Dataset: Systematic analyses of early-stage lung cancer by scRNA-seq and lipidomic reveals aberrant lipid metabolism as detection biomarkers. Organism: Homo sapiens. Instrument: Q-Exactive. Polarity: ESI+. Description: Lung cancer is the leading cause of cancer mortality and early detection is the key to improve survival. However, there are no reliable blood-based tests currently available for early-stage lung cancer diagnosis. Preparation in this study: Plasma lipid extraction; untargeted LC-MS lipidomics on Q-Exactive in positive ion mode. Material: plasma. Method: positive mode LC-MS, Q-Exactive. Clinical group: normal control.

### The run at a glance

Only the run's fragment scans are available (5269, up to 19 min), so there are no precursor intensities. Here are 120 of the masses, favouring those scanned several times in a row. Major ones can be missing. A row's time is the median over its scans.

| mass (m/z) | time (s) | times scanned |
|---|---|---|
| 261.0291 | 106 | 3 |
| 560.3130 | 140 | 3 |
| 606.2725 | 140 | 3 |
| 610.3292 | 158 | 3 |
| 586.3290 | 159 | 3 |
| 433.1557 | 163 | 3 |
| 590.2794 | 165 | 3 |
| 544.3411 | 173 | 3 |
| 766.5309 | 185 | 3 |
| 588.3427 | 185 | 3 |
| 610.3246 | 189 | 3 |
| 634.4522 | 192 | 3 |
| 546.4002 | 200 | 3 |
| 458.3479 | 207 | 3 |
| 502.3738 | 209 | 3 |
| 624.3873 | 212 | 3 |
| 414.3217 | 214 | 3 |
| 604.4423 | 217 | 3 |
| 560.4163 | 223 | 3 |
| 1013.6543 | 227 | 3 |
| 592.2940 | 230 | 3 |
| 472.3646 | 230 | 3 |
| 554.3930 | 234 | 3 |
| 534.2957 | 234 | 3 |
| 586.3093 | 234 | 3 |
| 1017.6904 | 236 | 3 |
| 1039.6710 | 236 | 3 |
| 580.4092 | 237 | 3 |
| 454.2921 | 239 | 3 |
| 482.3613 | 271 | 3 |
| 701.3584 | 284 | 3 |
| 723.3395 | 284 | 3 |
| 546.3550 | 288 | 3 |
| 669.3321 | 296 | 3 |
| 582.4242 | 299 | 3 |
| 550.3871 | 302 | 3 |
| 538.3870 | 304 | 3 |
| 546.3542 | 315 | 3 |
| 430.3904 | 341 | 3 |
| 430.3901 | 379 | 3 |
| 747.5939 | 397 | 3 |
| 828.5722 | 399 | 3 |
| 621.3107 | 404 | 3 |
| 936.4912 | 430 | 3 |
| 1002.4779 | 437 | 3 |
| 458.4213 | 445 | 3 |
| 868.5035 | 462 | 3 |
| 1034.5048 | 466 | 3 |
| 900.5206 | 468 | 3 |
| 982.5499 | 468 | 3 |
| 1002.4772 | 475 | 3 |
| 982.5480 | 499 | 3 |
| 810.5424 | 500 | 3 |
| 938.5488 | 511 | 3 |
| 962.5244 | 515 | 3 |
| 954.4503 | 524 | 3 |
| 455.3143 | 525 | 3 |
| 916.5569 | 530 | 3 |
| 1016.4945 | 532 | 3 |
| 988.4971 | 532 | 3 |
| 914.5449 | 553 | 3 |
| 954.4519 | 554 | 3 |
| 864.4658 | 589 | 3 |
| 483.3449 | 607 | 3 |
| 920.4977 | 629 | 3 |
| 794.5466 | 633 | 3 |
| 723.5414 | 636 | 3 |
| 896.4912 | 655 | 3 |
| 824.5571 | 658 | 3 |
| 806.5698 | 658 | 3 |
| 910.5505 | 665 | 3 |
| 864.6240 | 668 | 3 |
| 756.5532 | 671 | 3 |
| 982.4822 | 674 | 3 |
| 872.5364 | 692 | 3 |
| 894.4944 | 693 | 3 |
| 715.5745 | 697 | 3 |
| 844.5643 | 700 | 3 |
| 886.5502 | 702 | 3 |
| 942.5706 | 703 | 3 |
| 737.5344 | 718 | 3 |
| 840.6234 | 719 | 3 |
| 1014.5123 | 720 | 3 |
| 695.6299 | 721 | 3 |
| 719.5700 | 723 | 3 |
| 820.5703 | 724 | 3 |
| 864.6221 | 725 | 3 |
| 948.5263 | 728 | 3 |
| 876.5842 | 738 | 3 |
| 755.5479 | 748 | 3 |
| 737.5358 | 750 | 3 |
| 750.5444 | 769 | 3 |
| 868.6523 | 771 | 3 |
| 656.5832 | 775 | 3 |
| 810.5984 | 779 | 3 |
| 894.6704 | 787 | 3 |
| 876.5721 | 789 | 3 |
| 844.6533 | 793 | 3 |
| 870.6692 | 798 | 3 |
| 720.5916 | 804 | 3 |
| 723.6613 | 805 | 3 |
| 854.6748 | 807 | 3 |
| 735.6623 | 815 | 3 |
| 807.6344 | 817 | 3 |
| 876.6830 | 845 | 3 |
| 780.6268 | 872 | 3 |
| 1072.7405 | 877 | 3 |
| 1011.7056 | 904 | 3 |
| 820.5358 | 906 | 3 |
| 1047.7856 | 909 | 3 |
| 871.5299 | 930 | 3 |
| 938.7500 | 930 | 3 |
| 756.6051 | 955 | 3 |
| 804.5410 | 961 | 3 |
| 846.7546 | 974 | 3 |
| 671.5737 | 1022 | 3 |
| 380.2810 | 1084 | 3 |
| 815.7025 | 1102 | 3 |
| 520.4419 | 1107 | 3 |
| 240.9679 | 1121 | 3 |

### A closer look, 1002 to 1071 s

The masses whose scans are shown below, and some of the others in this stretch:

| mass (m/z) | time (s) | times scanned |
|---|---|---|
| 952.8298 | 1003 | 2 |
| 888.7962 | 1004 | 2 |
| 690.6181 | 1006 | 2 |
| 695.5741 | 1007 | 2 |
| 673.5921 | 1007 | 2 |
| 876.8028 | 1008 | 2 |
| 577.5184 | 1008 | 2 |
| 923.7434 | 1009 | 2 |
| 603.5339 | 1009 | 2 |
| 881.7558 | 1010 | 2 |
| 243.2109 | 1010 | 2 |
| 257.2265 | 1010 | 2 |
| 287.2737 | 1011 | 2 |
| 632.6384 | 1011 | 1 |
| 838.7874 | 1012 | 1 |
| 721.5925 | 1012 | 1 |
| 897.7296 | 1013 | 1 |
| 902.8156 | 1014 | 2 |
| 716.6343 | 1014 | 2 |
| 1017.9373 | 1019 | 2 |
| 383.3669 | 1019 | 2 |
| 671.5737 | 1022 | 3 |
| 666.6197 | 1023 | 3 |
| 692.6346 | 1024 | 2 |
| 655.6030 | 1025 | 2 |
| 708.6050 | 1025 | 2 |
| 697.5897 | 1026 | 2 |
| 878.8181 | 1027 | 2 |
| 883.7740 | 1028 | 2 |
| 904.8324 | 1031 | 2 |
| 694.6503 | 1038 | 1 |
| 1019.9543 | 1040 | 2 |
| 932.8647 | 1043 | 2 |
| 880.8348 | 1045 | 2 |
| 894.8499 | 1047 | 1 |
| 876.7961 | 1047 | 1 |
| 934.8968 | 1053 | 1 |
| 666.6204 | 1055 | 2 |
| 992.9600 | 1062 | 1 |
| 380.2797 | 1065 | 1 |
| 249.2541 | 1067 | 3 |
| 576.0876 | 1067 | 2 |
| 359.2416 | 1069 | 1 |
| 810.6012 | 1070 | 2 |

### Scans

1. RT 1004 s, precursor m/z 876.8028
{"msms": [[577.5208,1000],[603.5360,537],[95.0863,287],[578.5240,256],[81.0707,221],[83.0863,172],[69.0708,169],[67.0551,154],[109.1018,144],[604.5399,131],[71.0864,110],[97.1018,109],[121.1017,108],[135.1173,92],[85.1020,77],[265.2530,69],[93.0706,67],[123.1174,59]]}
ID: Assigned ions: 603.5360 C39H71O4+, 577.5208 C37H69O4+. Lipid: TG 52:2 (C55H102O6, [M+NH4]+).

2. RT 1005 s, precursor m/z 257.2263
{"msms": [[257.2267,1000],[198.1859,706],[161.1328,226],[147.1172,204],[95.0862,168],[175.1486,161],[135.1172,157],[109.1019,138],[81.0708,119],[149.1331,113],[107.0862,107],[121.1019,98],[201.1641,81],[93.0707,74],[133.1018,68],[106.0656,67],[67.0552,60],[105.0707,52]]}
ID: Mass differences fit C4H8 to 201.1641. Fragments: 161.1328 C12H17+, 147.1172 C11H15+, 95.0862 C7H11+. Composition C19H29+; not identified further.
Possible structures (probability):
  CC12C=CCC1C1CC=C3CCCCC3(C)C1CC2 as [M+H]+, p=0.21
  Androstenol, CC12C=CCC1C1CCC3CC(O)CCC3(C)C1CC2 as [M+H-H2O]+, p=0.07
  Androstane-3,17-diol, CC12CCC3C(CCC4CC(O)CCC43C)C1CCC2O as [M+H-2H2O]+, p=0.06
  CC12CCCC=C1CCC1C2CCC2(C)C(O)CCC12 as [M+H-H2O]+, p=0.04
  none of these, p=0.62

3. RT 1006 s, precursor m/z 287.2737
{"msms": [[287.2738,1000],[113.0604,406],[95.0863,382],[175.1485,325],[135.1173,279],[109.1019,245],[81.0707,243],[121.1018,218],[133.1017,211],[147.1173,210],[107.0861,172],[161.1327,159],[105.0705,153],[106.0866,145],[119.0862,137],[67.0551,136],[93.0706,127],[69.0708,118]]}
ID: Peaks explained: 175.1485 C13H19+, 135.1173 C10H15+, 95.0863 C7H11+. Composition C21H35+; not identified further.

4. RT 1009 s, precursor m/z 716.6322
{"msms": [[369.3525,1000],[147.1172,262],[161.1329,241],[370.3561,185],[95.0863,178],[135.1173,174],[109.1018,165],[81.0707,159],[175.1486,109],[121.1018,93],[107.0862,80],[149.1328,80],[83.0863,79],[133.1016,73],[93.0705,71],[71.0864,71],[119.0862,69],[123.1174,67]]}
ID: Assigned ions: 369.3525 C27H45+, 147.1172 C11H15+. Lipid: CE 22:5 (C49H78O2, [M+NH4]+).

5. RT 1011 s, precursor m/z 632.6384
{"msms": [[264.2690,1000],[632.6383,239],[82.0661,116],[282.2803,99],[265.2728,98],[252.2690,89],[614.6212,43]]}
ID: Peaks explained: 282.2803 C18H36NO+, 264.2690 C18H34N+, 252.2690 C17H34N+, 82.0661 C5H8N+. Tentatively the lipid Cer 42:1;O2 (C42H83NO3, [M+H-H2O]+).

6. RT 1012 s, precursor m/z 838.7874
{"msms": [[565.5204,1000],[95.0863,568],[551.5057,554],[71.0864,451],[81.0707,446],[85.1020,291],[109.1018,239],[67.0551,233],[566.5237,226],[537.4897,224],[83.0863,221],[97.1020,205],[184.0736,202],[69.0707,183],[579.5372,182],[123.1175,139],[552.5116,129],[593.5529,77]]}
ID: Assigned ions: 565.5204 C36H69O4+, 95.0863 C7H11+. triacylglycerol; TG 49:0; C52H100O6; [M+NH4]+.

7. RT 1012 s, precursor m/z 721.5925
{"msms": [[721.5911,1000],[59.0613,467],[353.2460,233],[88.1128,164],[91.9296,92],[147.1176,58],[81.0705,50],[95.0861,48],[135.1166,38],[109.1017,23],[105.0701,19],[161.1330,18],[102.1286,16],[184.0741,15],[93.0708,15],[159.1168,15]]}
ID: Appears at about the same time as scan 4, and the two masses fit one molecule, C49H78O2, as [M+NH4]+ there and [M+Na]+ here. The ion is then C49H78NaO2+.

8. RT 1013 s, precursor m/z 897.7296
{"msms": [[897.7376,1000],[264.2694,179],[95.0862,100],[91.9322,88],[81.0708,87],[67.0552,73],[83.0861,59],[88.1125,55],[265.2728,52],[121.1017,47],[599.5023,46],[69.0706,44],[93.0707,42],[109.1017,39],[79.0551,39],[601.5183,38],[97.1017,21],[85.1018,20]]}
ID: Comes out with scan 1, and the two masses fit one molecule, C55H102O6, as [M+NH4]+ there and [M+K]+ here. The ion is then C55H102KO6+.

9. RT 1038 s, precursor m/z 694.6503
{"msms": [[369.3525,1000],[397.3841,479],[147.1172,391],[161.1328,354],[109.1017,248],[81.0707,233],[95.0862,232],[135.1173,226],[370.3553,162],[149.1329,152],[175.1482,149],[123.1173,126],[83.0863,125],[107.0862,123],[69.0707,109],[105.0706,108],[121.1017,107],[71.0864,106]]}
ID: Peaks explained: 397.3841 C29H49+, 369.3525 C27H45+, 161.1328 C12H17+, 147.1172 C11H15+, 109.1017 C8H13+, 81.0707 C6H9+. [M+NH4]+ of CE 20:2, C47H80O2 (rule-based lipid annotation).

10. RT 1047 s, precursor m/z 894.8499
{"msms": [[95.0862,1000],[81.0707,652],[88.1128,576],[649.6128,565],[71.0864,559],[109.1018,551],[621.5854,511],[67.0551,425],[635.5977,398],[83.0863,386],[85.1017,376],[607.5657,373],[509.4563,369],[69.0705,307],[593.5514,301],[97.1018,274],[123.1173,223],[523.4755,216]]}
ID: Composition C56H112NO6+; not identified further. Class: Glycerolipids.

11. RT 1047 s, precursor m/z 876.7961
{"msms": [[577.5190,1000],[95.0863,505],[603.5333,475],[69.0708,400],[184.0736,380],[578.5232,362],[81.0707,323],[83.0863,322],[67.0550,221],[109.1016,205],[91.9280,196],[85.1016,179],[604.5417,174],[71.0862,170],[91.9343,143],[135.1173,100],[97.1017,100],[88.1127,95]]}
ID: Low-mass fragments fit 95.0863 C7H11+, 83.0863 C6H11+, 81.0707 C6H9+, 69.0708 C5H9+, 67.0550 C5H7+.

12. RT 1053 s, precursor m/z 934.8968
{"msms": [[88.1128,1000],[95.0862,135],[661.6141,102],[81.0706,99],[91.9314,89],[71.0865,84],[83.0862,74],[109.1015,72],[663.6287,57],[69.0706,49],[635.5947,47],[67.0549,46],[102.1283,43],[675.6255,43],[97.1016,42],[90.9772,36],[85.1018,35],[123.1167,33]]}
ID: Low-mass fragments fit 95.0862 C7H11+, 88.1128 C5H14N+, 83.0862 C6H11+, 81.0706 C6H9+, 71.0865 C5H11+.

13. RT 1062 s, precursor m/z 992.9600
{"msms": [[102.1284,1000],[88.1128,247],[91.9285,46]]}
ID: Low-mass fragments fit 102.1284 C6H16N+, 88.1128 C5H14N+.

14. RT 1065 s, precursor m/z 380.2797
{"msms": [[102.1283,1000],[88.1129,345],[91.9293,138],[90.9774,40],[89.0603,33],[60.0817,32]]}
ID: Fragments: 102.1283 C6H16N+, 88.1129 C5H14N+. Best ion formula, uncertain: C22H38NO4+.

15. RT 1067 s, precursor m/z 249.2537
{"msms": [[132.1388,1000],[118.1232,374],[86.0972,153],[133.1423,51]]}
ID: Low-mass fragments fit 132.1388 C7H18NO+, 118.1232 C6H16NO+.

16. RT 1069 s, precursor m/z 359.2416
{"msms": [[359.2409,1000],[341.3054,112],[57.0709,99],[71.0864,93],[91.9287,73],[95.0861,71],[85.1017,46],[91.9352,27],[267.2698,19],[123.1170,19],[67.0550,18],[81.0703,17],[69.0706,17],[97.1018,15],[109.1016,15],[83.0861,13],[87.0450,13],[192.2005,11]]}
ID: Ion C17H36NaO6+, likely [M+Na]+ of C17H36O6; structure open. This ion alone may not settle the call.

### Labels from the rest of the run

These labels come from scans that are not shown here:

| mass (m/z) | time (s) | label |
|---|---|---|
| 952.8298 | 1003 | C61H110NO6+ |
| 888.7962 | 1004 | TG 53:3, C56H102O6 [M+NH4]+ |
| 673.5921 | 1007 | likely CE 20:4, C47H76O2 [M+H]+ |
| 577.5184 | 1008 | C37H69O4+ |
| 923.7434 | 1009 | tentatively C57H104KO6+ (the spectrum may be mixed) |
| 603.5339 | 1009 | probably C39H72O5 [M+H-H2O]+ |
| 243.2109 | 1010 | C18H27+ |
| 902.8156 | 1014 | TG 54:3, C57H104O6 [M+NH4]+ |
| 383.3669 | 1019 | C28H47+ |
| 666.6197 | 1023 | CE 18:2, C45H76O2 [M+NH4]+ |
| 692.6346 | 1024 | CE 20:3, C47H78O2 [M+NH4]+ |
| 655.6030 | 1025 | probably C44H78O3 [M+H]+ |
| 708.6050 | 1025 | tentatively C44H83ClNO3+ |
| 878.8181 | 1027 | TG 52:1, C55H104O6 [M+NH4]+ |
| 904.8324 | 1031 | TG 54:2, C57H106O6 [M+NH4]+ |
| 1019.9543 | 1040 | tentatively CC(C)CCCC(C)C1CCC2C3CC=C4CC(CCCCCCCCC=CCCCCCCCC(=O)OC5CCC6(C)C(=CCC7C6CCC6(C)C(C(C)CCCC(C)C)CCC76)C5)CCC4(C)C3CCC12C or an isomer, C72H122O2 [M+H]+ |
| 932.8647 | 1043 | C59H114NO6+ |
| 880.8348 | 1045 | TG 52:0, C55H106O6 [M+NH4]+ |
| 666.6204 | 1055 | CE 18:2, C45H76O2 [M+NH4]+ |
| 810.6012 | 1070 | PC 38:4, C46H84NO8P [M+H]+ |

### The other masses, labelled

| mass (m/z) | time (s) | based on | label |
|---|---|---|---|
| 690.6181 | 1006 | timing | probably [M+NH4]+ of the molecule that gives 673.5921 (likely CE 20:4) |
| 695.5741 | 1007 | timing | probably [M+Na]+ of the molecule that gives 673.5921 (likely CE 20:4) |
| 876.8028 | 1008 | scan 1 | TG 52:2, C55H102O6 [M+NH4]+ |
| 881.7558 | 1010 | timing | probably [M+Na]+ of the molecule that gives 876.8028 (TG 52:2) |
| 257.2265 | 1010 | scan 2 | C19H29+ |
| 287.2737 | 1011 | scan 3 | C21H35+ |
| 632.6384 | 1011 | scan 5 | tentatively Cer 42:1;O2, C42H83NO3 [M+H-H2O]+ |
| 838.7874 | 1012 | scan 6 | TG 49:0, C52H100O6 [M+NH4]+ |
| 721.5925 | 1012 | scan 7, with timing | probably [M+Na]+ of the molecule that gives 716.6343 (CE 22:5) |
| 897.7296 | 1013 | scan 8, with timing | probably [M+K]+ of the molecule that gives 876.8028 (TG 52:2) |
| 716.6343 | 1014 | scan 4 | CE 22:5, C49H78O2 [M+NH4]+ |
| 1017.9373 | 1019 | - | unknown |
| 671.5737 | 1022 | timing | probably [M+Na]+ of the molecule that gives 666.6197 (CE 18:2) |
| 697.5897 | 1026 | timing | probably [M+Na]+ of the molecule that gives 692.6346 (CE 20:3) |
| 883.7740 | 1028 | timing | probably [M+Na]+ of the molecule that gives 878.8181 (TG 52:1) |
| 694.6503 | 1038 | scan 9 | CE 20:2, C47H80O2 [M+NH4]+ |
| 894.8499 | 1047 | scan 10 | C56H112NO6+ |
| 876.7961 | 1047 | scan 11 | unknown |
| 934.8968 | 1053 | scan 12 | unknown |
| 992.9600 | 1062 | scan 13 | unknown |
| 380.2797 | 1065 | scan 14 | tentatively C22H38NO4+ |
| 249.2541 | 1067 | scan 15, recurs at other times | unknown (perhaps background, or a peak's tail) |
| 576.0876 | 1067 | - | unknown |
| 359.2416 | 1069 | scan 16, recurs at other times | probably C17H36O6 [M+Na]+ (perhaps background, or a peak's tail) |

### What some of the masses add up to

- At 1007 s, 3 masses probably come from one molecule, likely CE 20:4 (C47H76O2): 673.5921 [M+H]+, 695.5741 [M+Na]+ and 690.6181 [M+NH4]+.
- At 1008 s, 3 masses probably come from one molecule, TG 52:2 (C55H102O6): 876.8028 [M+NH4]+, 881.7558 [M+Na]+ and 897.7296 [M+K]+.
- At 1014 s, 2 masses probably come from one molecule, CE 22:5 (C49H78O2): 716.6343 [M+NH4]+ and 721.5925 [M+Na]+.
- At 1023 s, 2 masses probably come from one molecule, CE 18:2 (C45H76O2): 666.6197 [M+NH4]+ and 671.5737 [M+Na]+.
- At 1024 s, 2 masses probably come from one molecule, CE 20:3 (C47H78O2): 692.6346 [M+NH4]+ and 697.5897 [M+Na]+.
- At 1027 s, 2 masses probably come from one molecule, TG 52:1 (C55H104O6): 878.8181 [M+NH4]+ and 883.7740 [M+Na]+.